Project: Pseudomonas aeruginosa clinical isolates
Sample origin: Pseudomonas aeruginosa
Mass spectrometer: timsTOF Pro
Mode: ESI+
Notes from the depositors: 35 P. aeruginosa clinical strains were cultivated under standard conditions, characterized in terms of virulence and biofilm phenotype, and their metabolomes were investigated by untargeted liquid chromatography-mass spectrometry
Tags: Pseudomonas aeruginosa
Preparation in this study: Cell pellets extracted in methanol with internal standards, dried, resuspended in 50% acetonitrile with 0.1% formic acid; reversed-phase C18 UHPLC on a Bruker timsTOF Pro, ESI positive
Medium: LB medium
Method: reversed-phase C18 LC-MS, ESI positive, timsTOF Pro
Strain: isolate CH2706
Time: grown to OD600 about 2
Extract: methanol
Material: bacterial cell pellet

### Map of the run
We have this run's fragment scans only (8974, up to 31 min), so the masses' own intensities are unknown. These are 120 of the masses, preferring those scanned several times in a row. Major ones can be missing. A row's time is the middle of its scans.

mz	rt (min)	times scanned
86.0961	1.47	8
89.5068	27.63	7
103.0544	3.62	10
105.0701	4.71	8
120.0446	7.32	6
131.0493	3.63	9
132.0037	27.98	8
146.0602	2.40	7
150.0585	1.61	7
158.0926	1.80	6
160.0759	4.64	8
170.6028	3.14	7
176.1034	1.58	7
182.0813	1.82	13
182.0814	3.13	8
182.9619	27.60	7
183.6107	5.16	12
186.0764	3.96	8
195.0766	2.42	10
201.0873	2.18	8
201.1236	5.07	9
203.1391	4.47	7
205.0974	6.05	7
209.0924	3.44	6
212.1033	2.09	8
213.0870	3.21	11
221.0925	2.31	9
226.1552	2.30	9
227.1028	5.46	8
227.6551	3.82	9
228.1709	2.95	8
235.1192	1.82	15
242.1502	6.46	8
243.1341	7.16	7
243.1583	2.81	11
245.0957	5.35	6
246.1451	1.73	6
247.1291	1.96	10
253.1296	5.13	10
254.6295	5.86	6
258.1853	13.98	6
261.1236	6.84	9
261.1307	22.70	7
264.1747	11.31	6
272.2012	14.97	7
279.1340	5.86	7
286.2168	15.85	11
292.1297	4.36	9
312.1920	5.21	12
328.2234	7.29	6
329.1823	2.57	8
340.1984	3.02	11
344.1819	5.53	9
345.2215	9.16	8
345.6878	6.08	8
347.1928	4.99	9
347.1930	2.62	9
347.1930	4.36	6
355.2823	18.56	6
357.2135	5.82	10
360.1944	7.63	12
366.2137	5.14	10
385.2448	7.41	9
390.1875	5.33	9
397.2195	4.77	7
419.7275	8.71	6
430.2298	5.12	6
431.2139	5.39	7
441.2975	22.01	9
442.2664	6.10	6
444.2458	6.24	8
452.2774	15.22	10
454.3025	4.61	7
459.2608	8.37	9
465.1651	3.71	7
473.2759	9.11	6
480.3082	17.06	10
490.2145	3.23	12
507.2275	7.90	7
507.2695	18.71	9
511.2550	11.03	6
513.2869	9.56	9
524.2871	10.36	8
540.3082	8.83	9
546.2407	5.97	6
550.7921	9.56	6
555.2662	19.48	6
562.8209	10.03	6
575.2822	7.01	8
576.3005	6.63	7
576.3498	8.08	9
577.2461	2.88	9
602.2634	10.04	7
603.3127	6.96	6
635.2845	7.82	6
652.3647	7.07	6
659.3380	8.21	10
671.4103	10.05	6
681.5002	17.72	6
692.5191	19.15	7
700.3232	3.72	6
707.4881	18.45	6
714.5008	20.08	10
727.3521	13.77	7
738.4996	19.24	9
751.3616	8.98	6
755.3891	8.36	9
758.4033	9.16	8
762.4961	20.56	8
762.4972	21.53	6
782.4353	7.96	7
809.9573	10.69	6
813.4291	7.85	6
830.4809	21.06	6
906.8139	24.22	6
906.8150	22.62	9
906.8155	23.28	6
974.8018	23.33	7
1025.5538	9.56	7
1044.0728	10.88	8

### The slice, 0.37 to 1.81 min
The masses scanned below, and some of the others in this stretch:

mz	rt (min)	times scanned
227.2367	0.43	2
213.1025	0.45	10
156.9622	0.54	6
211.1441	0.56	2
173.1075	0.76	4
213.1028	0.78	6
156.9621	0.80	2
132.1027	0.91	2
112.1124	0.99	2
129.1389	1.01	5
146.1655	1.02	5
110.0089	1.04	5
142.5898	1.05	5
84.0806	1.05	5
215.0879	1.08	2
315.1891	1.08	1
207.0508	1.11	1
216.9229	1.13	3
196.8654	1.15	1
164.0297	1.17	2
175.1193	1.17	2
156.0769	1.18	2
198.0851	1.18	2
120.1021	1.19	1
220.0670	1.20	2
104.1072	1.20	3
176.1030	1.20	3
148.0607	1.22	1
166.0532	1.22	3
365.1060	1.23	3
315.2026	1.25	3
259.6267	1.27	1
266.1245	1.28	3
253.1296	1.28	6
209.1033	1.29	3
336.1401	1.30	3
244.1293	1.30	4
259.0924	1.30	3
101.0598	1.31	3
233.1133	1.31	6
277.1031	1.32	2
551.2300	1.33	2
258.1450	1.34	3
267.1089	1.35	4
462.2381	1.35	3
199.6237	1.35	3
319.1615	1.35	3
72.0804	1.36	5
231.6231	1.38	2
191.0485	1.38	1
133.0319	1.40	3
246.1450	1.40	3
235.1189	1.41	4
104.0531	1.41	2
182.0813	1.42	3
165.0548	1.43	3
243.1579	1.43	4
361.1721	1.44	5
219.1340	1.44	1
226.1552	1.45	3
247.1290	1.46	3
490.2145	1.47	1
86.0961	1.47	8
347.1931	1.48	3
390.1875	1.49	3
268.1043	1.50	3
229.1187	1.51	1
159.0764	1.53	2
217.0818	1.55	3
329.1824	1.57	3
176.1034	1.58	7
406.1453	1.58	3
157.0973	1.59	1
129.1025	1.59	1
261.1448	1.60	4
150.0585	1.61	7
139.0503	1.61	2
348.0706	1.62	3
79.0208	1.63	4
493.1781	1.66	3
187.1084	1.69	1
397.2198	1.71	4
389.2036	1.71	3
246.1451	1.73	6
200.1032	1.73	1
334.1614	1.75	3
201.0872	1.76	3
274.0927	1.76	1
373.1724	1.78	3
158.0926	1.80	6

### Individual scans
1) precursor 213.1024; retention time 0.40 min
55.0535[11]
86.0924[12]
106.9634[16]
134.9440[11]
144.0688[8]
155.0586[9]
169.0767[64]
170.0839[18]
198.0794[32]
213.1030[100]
Ion C13H13N2O+, likely [M+H]+ of C13H12N2O; structure open. Estimated probability 0.91.
Peak assignments:
- 55.0535 C4H7+
- 144.0688 C9H8N2+•
- 169.0767 C11H9N2+
- 170.0839 C11H10N2+•
- 198.0794 C12H10N2O+•
- 213.1030 precursor
Possible structures for C13H12N2O [M+H]+ (probability):
- Harmine, COc1ccc2c(c1)[nH]c1c(C)nccc12 (0.36)
- 6-Methoxyharman, COc1ccc2[nH]c3c(C)nccc3c2c1 (0.10)
- something else (0.54)

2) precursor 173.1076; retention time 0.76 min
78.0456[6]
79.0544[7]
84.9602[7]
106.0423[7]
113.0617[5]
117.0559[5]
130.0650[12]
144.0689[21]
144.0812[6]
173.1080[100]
The ion is C11H13N2+. Estimated probability 0.94.
Peak assignments:
- 78.0456 C6H6+•
- 79.0544 C6H7+
- 130.0650 C9H8N+
- 144.0689 C9H8N2+•
- 144.0812 C10H10N+
- 173.1080 precursor

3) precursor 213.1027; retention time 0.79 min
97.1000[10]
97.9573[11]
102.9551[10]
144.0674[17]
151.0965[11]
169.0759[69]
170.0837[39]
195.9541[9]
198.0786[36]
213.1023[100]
Ion C13H13N2O+, likely [M+H]+ of C13H12N2O; structure open. Estimated probability 0.92.
Peak assignments:
- 144.0674 C9H8N2+•
- 169.0759 C11H9N2+
- 170.0837 C11H10N2+•
- 198.0786 C12H10N2O+•
- 213.1023 precursor
Possible structures for C13H12N2O [M+H]+ (probability):
- Harmine, COc1ccc2c(c1)[nH]c1c(C)nccc12 (0.39)
- 6-Methoxyharman, COc1ccc2[nH]c3c(C)nccc3c2c1 (0.13)
- something else (0.48)

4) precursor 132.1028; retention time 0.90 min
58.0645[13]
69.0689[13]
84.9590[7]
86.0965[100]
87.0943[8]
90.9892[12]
The ion is C6H14NO2+. Estimated probability 0.92.
Peak assignments:
- 58.0645 C3H8N+
- 86.0965 C5H12N+
Possible structures for C6H13NO2 [M+H]+ (probability):
- Isoleucine, CCC(C)C(N)C(=O)O (0.07)
- Leucine, CC(C)CC(N)C(=O)O (0.05)
- something else (0.88)

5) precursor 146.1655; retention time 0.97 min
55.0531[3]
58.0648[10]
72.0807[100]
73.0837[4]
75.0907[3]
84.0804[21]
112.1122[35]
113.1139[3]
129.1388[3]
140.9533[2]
[M+H]+, C7H19N3, NCCCCNCCCN, spermidine [level 2].
Peak assignments:
- 58.0648 C3H8N+
- 72.0807 C4H10N+
- 129.1388 C7H17N2+

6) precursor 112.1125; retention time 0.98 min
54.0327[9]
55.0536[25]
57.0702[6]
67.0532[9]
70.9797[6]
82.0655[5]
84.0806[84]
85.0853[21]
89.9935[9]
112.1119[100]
The ion is C7H14N+. Possibly formed in the source. Estimated probability 1.00.
Peak assignments:
- 55.0536 C4H7+
- 57.0702 C4H9+
- 82.0655 C5H8N+
- 84.0806 C5H10N+
- 112.1119 precursor

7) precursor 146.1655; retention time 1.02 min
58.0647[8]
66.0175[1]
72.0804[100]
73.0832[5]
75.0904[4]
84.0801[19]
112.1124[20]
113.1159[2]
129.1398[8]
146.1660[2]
Putatively spermidine (C7H19N3, [M+H]+): NCCCCNCCCN.
Peak assignments:
- 58.0647 C3H8N+
- 72.0804 C4H10N+
- 146.1660 precursor

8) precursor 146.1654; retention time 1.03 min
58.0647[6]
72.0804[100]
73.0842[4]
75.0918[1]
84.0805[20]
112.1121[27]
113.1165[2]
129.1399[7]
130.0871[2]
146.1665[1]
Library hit: spermidine; C7H19N3; [M+H]+; NCCCCNCCCN.
Peak assignments:
- 58.0647 C3H8N+
- 72.0804 C4H10N+
- 75.0918 C3H11N2+
- 146.1665 precursor

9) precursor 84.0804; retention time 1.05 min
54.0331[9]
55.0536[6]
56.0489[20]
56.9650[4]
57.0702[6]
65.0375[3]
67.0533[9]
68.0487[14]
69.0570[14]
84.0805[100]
The ion is C5H10N+. Possibly formed in the source. Estimated probability 0.99.
Peak assignments:
- 54.0331 C3H4N+
- 55.0536 C4H7+
- 56.0489 C3H6N+
- 57.0702 C4H9+
- 68.0487 C4H6N+
- 84.0805 precursor

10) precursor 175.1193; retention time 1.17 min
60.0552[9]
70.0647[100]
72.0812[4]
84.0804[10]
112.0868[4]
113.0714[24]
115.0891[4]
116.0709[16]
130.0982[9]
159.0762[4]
[M+H]+ of C6H14N4O2. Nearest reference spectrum Arginine, N=C(N)NCCCC(N)C(=O)O; the fit is partial, so an isomer is as likely.
Peak assignments:
- 70.0647 C4H8N+
- 72.0812 C4H10N+
- 112.0868 C5H10N3+
- 116.0709 C5H10NO2+
- 130.0982 C5H12N3O+

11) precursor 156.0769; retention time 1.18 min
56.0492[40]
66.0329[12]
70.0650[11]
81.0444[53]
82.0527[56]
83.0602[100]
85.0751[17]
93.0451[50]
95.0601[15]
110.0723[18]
Level 2: histidine | C6H9N3O2 | [M+H]+ | NC(Cc1cnc[nH]1)C(=O)O A positional isomer or stereoisomer could give the same spectrum.
Peak assignments:
- 56.0492 C3H6N+
- 81.0444 C4H5N2+
- 83.0602 C4H7N2+
- 93.0451 C5H5N2+
- 95.0601 C5H7N2+
- 110.0723 C5H8N3+ histidine immonium

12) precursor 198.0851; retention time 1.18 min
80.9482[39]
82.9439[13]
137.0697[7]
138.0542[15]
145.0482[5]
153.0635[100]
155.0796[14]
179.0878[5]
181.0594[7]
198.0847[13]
C6H13N3O3, seen as [M+Na]+; assigned to Citrulline, NC(=O)NCCCC(N)C(=O)O. Estimated probability 0.94. Class: Carboxylic acids and derivatives.
Peak assignments:
- 153.0635 C5H10N2NaO2+
- 155.0796 C5H12N2NaO2+
- 181.0594 C6H10N2NaO3+
- 198.0847 precursor
Possible structures for C6H13N3O3 [M+Na]+ (probability):
- Citrulline, NC(=O)NCCCC(N)C(=O)O (0.94)
- something else (0.06)

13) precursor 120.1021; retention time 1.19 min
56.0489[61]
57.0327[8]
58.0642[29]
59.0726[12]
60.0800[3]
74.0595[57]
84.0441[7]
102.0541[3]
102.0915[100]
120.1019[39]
The ion is C5H14NO2+. Estimated probability 0.99.
Peak assignments:
- 56.0489 C3H6N+
- 57.0327 C3H5O+
- 58.0642 C3H8N+
- 74.0595 C3H8NO+
- 102.0915 C5H12NO+
- 120.1019 precursor

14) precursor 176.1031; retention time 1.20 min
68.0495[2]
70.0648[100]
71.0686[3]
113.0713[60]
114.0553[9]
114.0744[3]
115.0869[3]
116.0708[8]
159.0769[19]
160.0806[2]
Elutes with scan 12, and together they fit one molecule, C6H13N3O3, as [M+Na]+ there and [M+H]+ here. Level 2: Citrulline | C6H13N3O3 | [M+H]+ | NC(=O)NCCCC(N)C(=O)O.
Peak assignments:
- 68.0495 C4H6N+
- 70.0648 C4H8N+
- 113.0713 C5H9N2O+
- 114.0553 C5H8NO2+
- 115.0869 C5H11N2O+
- 116.0708 C5H10NO2+
- 159.0769 C6H11N2O3+

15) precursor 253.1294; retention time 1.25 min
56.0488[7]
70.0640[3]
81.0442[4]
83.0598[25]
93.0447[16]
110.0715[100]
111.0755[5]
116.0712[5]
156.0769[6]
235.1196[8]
Tentatively Histidylproline, NC(Cc1c[nH]cn1)C(=O)N1CCCC1C(=O)O or a related isomer (C11H16N4O3, [M+H]+). Estimated probability 0.64. Class: Carboxylic acids and derivatives.
Peak assignments:
- 56.0488 C3H6N+
- 81.0442 C4H5N2+
- 83.0598 C4H7N2+
- 93.0447 C5H5N2+
- 110.0715 C5H8N3+
- 116.0712 C5H10NO2+
- 156.0769 C6H10N3O2+
- 235.1196 C11H15N4O2+
Possible structures for C11H16N4O3 [M+H]+ (probability):
- Histidylproline, NC(Cc1c[nH]cn1)C(=O)N1CCCC1C(=O)O (0.43)
- Pro-His, O=C(O)C(Cc1cnc[nH]1)NC(=O)C1CCCN1 (0.03)
- something else (0.54)

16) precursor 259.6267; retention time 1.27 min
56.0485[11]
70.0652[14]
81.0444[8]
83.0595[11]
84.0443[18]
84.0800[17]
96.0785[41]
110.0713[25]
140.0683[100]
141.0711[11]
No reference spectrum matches. No formula scored well.

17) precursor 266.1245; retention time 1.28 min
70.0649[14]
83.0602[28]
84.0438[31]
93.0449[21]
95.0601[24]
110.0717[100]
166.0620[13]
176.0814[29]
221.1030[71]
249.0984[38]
Ion C11H16N5O3+, likely [M+H]+ of C11H15N5O3; structure open. Estimated probability 0.83.
Peak assignments:
- 70.0649 C4H8N+
- 83.0602 C4H7N2+
- 84.0438 C4H6NO+
- 93.0449 C5H5N2+
- 95.0601 C5H7N2+
- 110.0717 C5H8N3+
- 166.0620 C7H8N3O2+
- 176.0814 C9H10N3O+
- 221.1030 C10H13N4O2+
- 249.0984 C11H13N4O3+
Possible structures (probability):
- NC(=O)CCC1NC(=O)C(Cc2cnc[nH]2)NC1=O as [M+H]+ (in silico) (0.16)
- NC(=O)C(Cc1cnc[nH]1)NC(=O)C1CCC(=O)N1 as [M+H]+ (0.06)
- glutaminylhistidine, NC(=O)CCC(N)C(=O)NC(Cc1cnc[nH]1)C(=O)O as [M+H-H2O]+ (0.03)
- something else (0.75)

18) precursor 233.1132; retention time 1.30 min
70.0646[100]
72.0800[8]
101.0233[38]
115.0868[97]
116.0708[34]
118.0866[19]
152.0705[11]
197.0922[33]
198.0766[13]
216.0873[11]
[M+H]+ of C9H16N2O5, probably N2-Succinyl-ornithine, NCCCC(NC(=O)CCC(=O)O)C(=O)O. Estimated probability 0.74.
Peak assignments:
- 70.0646 C4H8N+
- 72.0800 C4H10N+
- 101.0233 C4H5O3+
- 115.0868 C5H11N2O+
- 116.0708 C5H10NO2+
- 118.0866 C5H12NO2+
- 152.0705 C8H10NO2+
- 197.0922 C9H13N2O3+
- 198.0766 C9H12NO4+
- 216.0873 C9H14NO5+
Possible structures for C9H16N2O5 [M+H]+ (probability):
- N2-Succinyl-ornithine, NCCCC(NC(=O)CCC(=O)O)C(=O)O (0.74)
- something else (0.26)

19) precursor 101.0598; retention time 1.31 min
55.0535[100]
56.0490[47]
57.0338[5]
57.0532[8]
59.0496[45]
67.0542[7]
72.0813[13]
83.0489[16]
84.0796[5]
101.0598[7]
Ion C5H9O2+, likely [M+H]+ of C5H8O2; structure open. Estimated probability 0.98.
Peak assignments:
- 55.0535 C4H7+
- 57.0338 C3H5O+
- 59.0496 C3H7O+
- 83.0489 C5H7O+
- 101.0598 precursor
Possible structures for C5H8O2 [M+H]+ (probability):
- 5-valerolactone, O=C1CCCCO1 (0.49)
- 4-pentenoic acid, C=CCCC(=O)O (0.05)
- Gamma-Valerolactone, CC1CCC(=O)O1 (0.05)
- Glutaraldehyde, O=CCCCC=O (0.03)
- something else (0.38)

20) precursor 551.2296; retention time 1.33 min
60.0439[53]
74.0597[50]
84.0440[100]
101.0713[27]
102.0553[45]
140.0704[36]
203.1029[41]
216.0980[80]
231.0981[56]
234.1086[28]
Ion C20H35N6O12+, likely [M+H]+ of C20H34N6O12; structure open. Estimated probability 0.98.
Peak assignments:
- 60.0439 C2H6NO+
- 74.0597 C3H8NO+
- 84.0440 C4H6NO+
- 101.0713 C4H9N2O+
- 102.0553 C4H8NO2+
- 140.0704 C7H10NO2+
- 203.1029 C8H15N2O4+
- 216.0980 C8H14N3O4+
- 231.0981 C9H15N2O5+
- 234.1086 C8H16N3O5+
Possible structures for C20H34N6O12 [M+H]+ (probability):
- CC(O)C(N)C(=O)NC(CCC(=O)O)C(=O)NC(CO)C(=O)NC(CCC(N)=O)C(=O)NC(CO)C(=O)O (in silico) (0.11)
- something else (0.89)

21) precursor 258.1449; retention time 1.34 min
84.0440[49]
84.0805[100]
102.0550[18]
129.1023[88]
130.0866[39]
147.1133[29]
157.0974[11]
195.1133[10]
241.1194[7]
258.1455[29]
The ion is C11H20N3O4+. Estimated probability 1.00.
Peak assignments:
- 84.0440 C4H6NO+
- 84.0805 C5H10N+
- 102.0550 C4H8NO2+
- 129.1023 C6H13N2O+
- 130.0866 C6H12NO2+
- 147.1133 C6H15N2O2+
- 157.0974 C7H13N2O2+
- 195.1133 C10H15N2O2+
- 241.1194 C11H17N2O4+
- 258.1455 precursor

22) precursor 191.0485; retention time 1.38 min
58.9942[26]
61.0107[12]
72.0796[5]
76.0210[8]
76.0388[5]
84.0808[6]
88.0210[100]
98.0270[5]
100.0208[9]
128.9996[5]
Ion C6H11N2O3S+, likely [M+H]+ of C6H10N2O3S; structure open. Estimated probability 0.91. Class: Carboxylic acids and derivatives.
Peak assignments:
- 58.9942 C2H3S+
- 61.0107 C2H5S+
- 76.0210 C2H6NS+
- 76.0388 C2H6NO2+
- 84.0808 C5H10N+
- 88.0210 C3H6NS+
- 100.0208 C4H6NS+
Possible structures for C6H10N2O3S [M+H]+ (probability):
- 2-[[(4R)-1,3-thiazolidine-4-carbonyl]amino]acetic acid, O=C(O)CNC(=O)C1CSCN1 (in silico) (0.22)
- something else (0.78)

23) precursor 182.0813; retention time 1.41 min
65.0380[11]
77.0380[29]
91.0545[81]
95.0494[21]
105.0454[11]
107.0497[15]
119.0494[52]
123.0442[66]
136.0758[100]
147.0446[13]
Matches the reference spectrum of Tyrosine. Formula C9H11NO3, ion [M+H]+, structure NC(Cc1ccc(O)cc1)C(=O)O.
Peak assignments:
- 65.0380 C5H5+
- 77.0380 C6H5+ phenyl
- 91.0545 C7H7+ benzyl/tropylium
- 95.0494 C6H7O+
- 107.0497 C7H7O+ hydroxybenzyl
- 119.0494 C8H7O+
- 123.0442 C7H7O2+
- 136.0758 C8H10NO+ tyrosine immonium
- 147.0446 C9H7O2+

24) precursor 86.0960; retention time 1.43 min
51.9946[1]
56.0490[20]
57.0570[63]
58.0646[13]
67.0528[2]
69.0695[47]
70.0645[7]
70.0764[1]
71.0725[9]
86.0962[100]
Ion C5H12N+, likely [M+H]+ of C5H11N; structure open. Estimated probability 0.92.
Peak assignments:
- 56.0490 C3H6N+
- 58.0646 C3H8N+
- 69.0695 C5H9+
- 70.0645 C4H8N+
- 86.0962 precursor
Possible structures for C5H11N [M+H]+ (probability):
- pentan-2-imine, CCCC(C)=N (0.12)
- 2-methylbutan-1-imine, CCC(C)C=N (0.07)
- something else (0.81)

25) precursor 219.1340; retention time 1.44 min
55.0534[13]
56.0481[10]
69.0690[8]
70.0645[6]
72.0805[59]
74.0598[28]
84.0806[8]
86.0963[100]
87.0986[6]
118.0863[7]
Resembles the [M+H]+ spectrum of Threonylleucine (CC(C)CC(NC(=O)C(N)C(C)O)C(=O)O, m/z 233.1496); the precursor differs by -CH2. (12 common, 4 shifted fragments) Formula C9H18N2O4, [M+H]+. Treat the relationship as a lead only.
Peak assignments:
- 55.0534 C4H7+
- 69.0690 C5H9+
- 70.0645 C4H8N+
- 72.0805 C4H10N+
- 74.0598 C3H8NO+
- 84.0806 C5H10N+
- 86.0963 C5H12N+
- 118.0863 C5H12NO2+

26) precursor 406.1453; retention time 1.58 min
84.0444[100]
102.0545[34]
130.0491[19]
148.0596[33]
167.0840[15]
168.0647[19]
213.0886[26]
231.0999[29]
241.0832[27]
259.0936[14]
Ion C15H24N3O10+, likely [M+H]+ of C15H23N3O10; structure open. Estimated probability 0.95.
Peak assignments:
- 84.0444 C4H6NO+
- 102.0545 C4H8NO2+
- 130.0491 C5H8NO3+
- 231.0999 C12H13N3O2+•
- 259.0936 C10H15N2O6+
Possible structures for C15H23N3O10 [M+H]+ (probability):
- H-Glu-Glu-Glu-OH, NC(CCC(=O)O)C(=O)NC(CCC(=O)O)C(=O)NC(CCC(=O)O)C(=O)O (0.49)
- NC(CCC(=O)O)C(=O)OC(=O)CCC(N)C(=O)OC(=O)C(N)CCC(=O)O (0.03)
- something else (0.48)

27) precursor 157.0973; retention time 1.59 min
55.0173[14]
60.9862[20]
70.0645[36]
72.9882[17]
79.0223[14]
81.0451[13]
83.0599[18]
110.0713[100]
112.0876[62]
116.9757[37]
Ion formula probably C7H13N2O2+.

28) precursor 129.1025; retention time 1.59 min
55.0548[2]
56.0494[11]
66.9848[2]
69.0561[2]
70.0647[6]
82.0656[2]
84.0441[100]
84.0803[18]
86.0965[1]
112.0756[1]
The ion is C6H13N2O+. Estimated probability 1.00.
Peak assignments:
- 56.0494 C3H6N+
- 70.0647 C4H8N+
- 84.0441 C4H6NO+
- 84.0803 C5H10N+

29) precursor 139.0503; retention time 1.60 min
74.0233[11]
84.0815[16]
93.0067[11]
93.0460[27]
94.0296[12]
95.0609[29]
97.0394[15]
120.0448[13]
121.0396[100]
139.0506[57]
[M+H]+ of C6H6N2O2, probably Urocanic acid, O=C(O)C=Cc1cnc[nH]1. Estimated probability 0.75. Class: Azoles. A better scan would help confirm this.
Peak assignments:
- 74.0233 C2H4NO2+
- 94.0296 C5H4NO+
- 95.0609 C5H7N2+
- 97.0394 C4H5N2O+
- 121.0396 C6H5N2O+
- 139.0506 precursor
Possible structures for C6H6N2O2 [M+H]+ (probability):
- Urocanic acid, O=C(O)C=Cc1cnc[nH]1 (0.75)
- something else (0.25)

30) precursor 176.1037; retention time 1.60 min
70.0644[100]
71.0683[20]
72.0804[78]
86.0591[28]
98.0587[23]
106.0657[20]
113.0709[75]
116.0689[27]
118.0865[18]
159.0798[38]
The ion is C6H14N3O3+. A better scan would help confirm this.

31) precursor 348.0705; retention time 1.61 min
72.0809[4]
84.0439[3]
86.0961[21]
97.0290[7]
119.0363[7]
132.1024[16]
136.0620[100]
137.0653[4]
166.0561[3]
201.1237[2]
Likely adenosine 5'-monophosphate, Nc1ncnc2c1ncn2C1OC(COP(=O)(O)O)C(O)C1O or a close isomer (C10H14N5O7P, [M+H]+). Estimated probability 0.86.
Peak assignments:
- 72.0809 C4H10N+
- 86.0961 C5H12N+
- 97.0290 C5H5O2+
- 136.0620 C5H6N5+
Possible structures for C10H14N5O7P [M+H]+ (probability):
- adenosine 5'-monophosphate, Nc1ncnc2c1ncn2C1OC(COP(=O)(O)O)C(O)C1O (0.27)
- 2'-Adenylic acid, Nc1ncnc2c1ncn2C1OC(CO)C(O)C1OP(=O)(O)O (0.10)
- 3'-AMP, Nc1ncnc2c1ncn2C1OC(CO)C(OP(=O)(O)O)C1O (0.04)
- Alpha-adenosine monophosphate, Nc1ncnc2ncn(C3OC(COP(=O)(O)O)C(O)C3O)c12 (0.03)
- something else (0.56)

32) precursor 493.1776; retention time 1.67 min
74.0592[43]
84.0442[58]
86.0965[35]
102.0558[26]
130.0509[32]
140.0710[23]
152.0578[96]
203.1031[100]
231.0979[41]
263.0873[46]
Ion C18H29N4O12+, likely [M+H]+ of C18H28N4O12; structure open. Estimated probability 0.97.
Peak assignments:
- 84.0442 C4H6NO+
- 86.0965 C5H12N+
- 102.0558 C4H8NO2+
- 130.0509 C5H8NO3+
- 140.0710 C7H10NO2+
- 152.0578 C7H8N2O2+•
- 203.1031 C8H15N2O4+
- 231.0979 C9H15N2O5+
- 263.0873 C9H15N2O7+
Possible structures for C18H28N4O12 [M+H]+ (probability):
- CC(O)C(N)C(=O)NC(CCC(=O)O)C(=O)NC(CC(=O)O)C(=O)NC(CCC(=O)O)C(=O)O (in silico) (0.14)
- something else (0.86)

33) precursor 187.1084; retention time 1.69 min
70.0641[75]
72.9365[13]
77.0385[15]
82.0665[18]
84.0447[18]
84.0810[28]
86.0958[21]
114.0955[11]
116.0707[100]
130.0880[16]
Ion C8H15N2O3+, likely [M+H]+ of C8H14N2O3; structure open. Estimated probability 0.90. Class: Carboxylic acids and derivatives. A better scan would help confirm this.
Peak assignments:
- 77.0385 C6H5+
- 84.0447 C4H6NO+
- 84.0810 C5H10N+
- 86.0958 C5H12N+
- 116.0707 C5H10NO2+
Possible structures for C8H14N2O3 [M+H]+ (probability):
- Alanyl-proline, CC(N)C(=O)N1CCCC1C(=O)O (0.42)
- something else (0.58)

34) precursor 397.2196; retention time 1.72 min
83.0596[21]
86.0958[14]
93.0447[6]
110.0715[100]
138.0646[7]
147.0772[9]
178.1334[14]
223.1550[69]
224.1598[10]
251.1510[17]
Tentatively CCC(C)C(NC(=O)C(N)Cc1cnc[nH]1)C(=O)NC(CCC(N)=O)C(=O)O or a related isomer (C17H28N6O5, [M+H]+). Estimated probability 0.52. Class: Polypeptides.
Peak assignments:
- 83.0596 C4H7N2+
- 86.0958 C5H12N+
- 93.0447 C5H5N2+
- 110.0715 C5H8N3+
- 147.0772 C5H11N2O3+
- 178.1334 C10H16N3+
- 251.1510 C12H19N4O2+
Possible structures for C17H28N6O5 [M+H]+ (probability):
- CCC(C)C(NC(=O)C(N)Cc1cnc[nH]1)C(=O)NC(CCC(N)=O)C(=O)O (0.18)
- CC(C)CC(NC(=O)C(N)Cc1cnc[nH]1)C(=O)NC(CCC(N)=O)C(=O)O (0.10)
- something else (0.72)

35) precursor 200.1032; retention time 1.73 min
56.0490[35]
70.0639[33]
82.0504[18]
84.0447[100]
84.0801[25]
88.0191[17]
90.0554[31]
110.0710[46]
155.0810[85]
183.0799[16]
The ion is C8H14N3O3+. Estimated probability 0.96.
Peak assignments:
- 56.0490 C3H6N+
- 84.0447 C4H6NO+
- 84.0801 C5H10N+
- 90.0554 C3H8NO2+
- 110.0710 C5H8N3+
- 155.0810 C7H11N2O2+

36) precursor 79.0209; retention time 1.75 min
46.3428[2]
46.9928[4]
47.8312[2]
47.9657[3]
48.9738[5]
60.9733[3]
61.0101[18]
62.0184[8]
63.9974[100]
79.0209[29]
[M+H]+ of C2H6OS, probably Dimethyl sulfoxide, C[S+](C)[O-]. Estimated probability 0.78.
Peak assignments:
- 48.9738 HOS+
- 61.0101 C2H5S+
- 79.0209 precursor
Possible structures for C2H6OS [M+H]+ (probability):
- Dimethyl sulfoxide, C[S+](C)[O-] (0.78)
- something else (0.22)

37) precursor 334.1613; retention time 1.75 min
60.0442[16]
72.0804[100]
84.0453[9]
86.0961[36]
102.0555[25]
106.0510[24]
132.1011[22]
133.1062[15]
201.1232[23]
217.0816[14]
Tentatively Val-Glu-Ser, CC(C)C(N)C(=O)NC(CCC(=O)O)C(=O)NC(CO)C(=O)O or a related isomer (C13H23N3O7, [M+H]+). Estimated probability 0.70.
Peak assignments:
- 60.0442 C2H6NO+
- 72.0804 C4H10N+
- 84.0453 C4H6NO+
- 86.0961 C5H12N+
- 102.0555 C4H8NO2+
- 106.0510 C3H8NO3+
- 132.1011 C6H14NO2+
- 201.1232 C9H17N2O3+
- 217.0816 C8H13N2O5+

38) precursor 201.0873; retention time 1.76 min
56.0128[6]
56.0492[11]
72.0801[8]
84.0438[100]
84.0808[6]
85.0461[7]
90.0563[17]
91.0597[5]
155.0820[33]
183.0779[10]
Ion C8H13N2O4+, likely [M+H]+ of C8H12N2O4; structure open. Estimated probability 0.76. Class: Carboxylic acids and derivatives. A better scan would help confirm this.
Peak assignments:
- 56.0128 C2H2NO+
- 56.0492 C3H6N+
- 72.0801 C4H10N+
- 84.0438 C4H6NO+
- 84.0808 C5H10N+
- 155.0820 C7H11N2O2+

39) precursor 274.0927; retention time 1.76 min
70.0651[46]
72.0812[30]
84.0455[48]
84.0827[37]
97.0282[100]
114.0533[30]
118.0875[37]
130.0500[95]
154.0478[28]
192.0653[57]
Ion formula probably C11H16NO7+. Estimated probability 0.59.
Peak assignments:
- 70.0651 C4H8N+
- 72.0812 C4H10N+
- 97.0282 C5H5O2+
- 130.0500 C5H8NO3+
- 192.0653 C10H10NO3+

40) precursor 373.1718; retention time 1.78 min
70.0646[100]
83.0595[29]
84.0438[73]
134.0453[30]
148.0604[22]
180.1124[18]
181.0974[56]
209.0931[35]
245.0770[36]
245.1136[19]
Tentatively Gln-Pro-Glu, NC(=O)CCC(N)C(=O)N1CCCC1C(=O)NC(CCC(=O)O)C(=O)O or a related isomer (C15H24N4O7, [M+H]+). Estimated probability 0.51.
Peak assignments:
- 70.0646 C4H8N+
- 83.0595 C4H7N2+
- 84.0438 C4H6NO+
- 134.0453 C4H8NO4+
- 148.0604 C5H10NO4+
- 180.1124 C9H14N3O+
- 181.0974 C9H13N2O2+
- 209.0931 C10H13N2O3+
- 245.0770 C9H13N2O6+
- 245.1136 C10H17N2O5+
Possible structures for C15H24N4O7 [M+H]+ (probability):
- Gln-Pro-Glu, NC(=O)CCC(N)C(=O)N1CCCC1C(=O)NC(CCC(=O)O)C(=O)O (0.37)
- something else (0.63)

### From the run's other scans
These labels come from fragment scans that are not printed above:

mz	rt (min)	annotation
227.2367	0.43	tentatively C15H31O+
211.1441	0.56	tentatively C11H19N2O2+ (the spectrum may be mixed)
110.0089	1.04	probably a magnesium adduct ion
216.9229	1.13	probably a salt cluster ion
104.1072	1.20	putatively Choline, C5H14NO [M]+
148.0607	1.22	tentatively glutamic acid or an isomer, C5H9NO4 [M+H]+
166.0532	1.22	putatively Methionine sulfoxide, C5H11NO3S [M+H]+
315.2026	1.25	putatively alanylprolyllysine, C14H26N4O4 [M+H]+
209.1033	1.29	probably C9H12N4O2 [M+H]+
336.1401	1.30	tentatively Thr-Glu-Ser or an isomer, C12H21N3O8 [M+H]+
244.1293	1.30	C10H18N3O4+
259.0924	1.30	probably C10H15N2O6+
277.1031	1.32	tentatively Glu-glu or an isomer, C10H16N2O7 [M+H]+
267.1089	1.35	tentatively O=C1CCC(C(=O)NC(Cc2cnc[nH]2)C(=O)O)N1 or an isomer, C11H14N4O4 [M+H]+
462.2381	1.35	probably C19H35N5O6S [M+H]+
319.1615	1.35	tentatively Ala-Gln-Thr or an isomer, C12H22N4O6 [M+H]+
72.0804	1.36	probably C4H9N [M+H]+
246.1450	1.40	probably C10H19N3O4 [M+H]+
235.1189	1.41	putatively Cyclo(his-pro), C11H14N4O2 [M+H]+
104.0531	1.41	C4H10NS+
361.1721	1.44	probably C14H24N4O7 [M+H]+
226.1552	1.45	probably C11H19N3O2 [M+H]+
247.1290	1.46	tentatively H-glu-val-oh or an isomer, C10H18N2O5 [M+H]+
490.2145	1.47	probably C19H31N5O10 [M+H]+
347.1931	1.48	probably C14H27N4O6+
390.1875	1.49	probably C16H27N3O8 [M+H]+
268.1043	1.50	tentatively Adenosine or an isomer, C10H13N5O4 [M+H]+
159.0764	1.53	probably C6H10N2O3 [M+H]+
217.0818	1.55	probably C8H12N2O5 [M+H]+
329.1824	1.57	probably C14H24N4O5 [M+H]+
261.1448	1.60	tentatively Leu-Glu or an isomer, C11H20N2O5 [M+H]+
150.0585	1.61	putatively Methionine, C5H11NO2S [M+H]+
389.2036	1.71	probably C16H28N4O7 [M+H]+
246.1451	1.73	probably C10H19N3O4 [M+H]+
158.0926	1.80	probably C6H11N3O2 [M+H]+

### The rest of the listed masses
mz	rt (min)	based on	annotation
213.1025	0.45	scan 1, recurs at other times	probably C13H12N2O [M+H]+ (perhaps background, or a peak's tail)
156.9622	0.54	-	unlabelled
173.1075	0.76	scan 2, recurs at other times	C11H13N2+ (perhaps background, or a peak's tail)
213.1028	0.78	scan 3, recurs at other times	probably C13H12N2O [M+H]+ (perhaps background, or a peak's tail)
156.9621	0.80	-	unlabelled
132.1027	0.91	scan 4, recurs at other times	C6H14NO2+ (perhaps background, or a peak's tail)
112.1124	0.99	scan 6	C7H14N+
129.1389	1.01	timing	probably [M+H-NH3]+ of the molecule that gives 146.1655 (putatively spermidine)
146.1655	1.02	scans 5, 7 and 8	putatively spermidine, C7H19N3 [M+H]+
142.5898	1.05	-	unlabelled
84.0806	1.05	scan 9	C5H10N+
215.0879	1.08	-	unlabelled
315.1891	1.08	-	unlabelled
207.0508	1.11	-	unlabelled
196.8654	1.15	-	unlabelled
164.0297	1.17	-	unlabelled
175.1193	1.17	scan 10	tentatively Arginine or an isomer, C6H14N4O2 [M+H]+
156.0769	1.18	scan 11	putatively histidine, C6H9N3O2 [M+H]+
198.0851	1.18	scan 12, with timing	probably [M+Na]+ of the molecule that gives 176.1030 (putatively Citrulline)
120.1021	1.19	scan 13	C5H14NO2+
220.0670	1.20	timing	probably [M+2Na-H]+ of the molecule that gives 176.1030 (putatively Citrulline)
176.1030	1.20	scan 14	putatively Citrulline, C6H13N3O3 [M+H]+
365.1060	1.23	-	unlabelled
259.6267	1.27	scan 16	unlabelled
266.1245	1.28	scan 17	probably C11H15N5O3 [M+H]+
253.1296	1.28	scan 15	tentatively Histidylproline or an isomer, C11H16N4O3 [M+H]+
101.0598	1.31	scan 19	probably C5H8O2 [M+H]+
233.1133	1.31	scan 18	likely N2-Succinyl-ornithine, C9H16N2O5 [M+H]+
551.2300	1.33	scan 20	probably C20H34N6O12 [M+H]+
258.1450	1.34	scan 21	C11H20N3O4+
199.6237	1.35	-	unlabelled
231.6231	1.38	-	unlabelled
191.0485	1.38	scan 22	probably C6H10N2O3S [M+H]+
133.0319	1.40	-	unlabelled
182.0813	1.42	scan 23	putatively Tyrosine, C9H11NO3 [M+H]+
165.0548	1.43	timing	probably [M+H-NH3]+ of the molecule that gives 182.0813 (putatively Tyrosine)
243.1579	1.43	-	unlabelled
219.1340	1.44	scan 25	probably C9H18N2O4 [M+H]+
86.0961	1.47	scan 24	probably C5H11N [M+H]+
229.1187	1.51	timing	probably [M+H-H2O]+ of the molecule that gives 247.1290 (tentatively H-glu-val-oh or an isomer)
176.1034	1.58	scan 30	probably C6H14N3O3+
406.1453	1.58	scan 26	probably C15H23N3O10 [M+H]+
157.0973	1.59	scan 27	tentatively C7H13N2O2+
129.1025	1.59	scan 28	C6H13N2O+
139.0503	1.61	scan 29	likely Urocanic acid, C6H6N2O2 [M+H]+
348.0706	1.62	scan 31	likely adenosine 5'-monophosphate or an isomer, C10H14N5O7P [M+H]+
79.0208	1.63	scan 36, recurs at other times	likely Dimethyl sulfoxide, C2H6OS [M+H]+, usually a lab contaminant (perhaps background, or a peak's tail)
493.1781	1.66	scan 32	probably C18H28N4O12 [M+H]+
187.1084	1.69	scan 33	probably C8H14N2O3 [M+H]+
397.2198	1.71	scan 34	tentatively CCC(C)C(NC(=O)C(N)Cc1cnc[nH]1)C(=O)NC(CCC(N)=O)C(=O)O or an isomer, C17H28N6O5 [M+H]+
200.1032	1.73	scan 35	C8H14N3O3+
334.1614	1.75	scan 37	tentatively Val-Glu-Ser or an isomer, C13H23N3O7 [M+H]+
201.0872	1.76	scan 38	probably C8H12N2O4 [M+H]+
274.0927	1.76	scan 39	tentatively C11H16NO7+
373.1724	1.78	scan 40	tentatively Gln-Pro-Glu or an isomer, C15H24N4O7 [M+H]+

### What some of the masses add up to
- At 1.02 min, 2 masses probably come from one molecule, putatively spermidine (C7H19N3): 146.1655 [M+H]+ and 129.1389 [M+H-NH3]+.
- At 1.20 min, 3 masses probably come from one molecule, putatively Citrulline (C6H13N3O3): 176.1030 [M+H]+, 198.0851 [M+Na]+ and 220.0670 [M+2Na-H]+.
- At 1.42 min, 2 masses probably come from one molecule, putatively Tyrosine (C9H11NO3): 182.0813 [M+H]+ and 165.0548 [M+H-NH3]+.
- At 1.46 min, 2 masses probably come from one molecule, tentatively H-glu-val-oh or an isomer (C10H18N2O5): 247.1290 [M+H]+ and 229.1187 [M+H-H2O]+.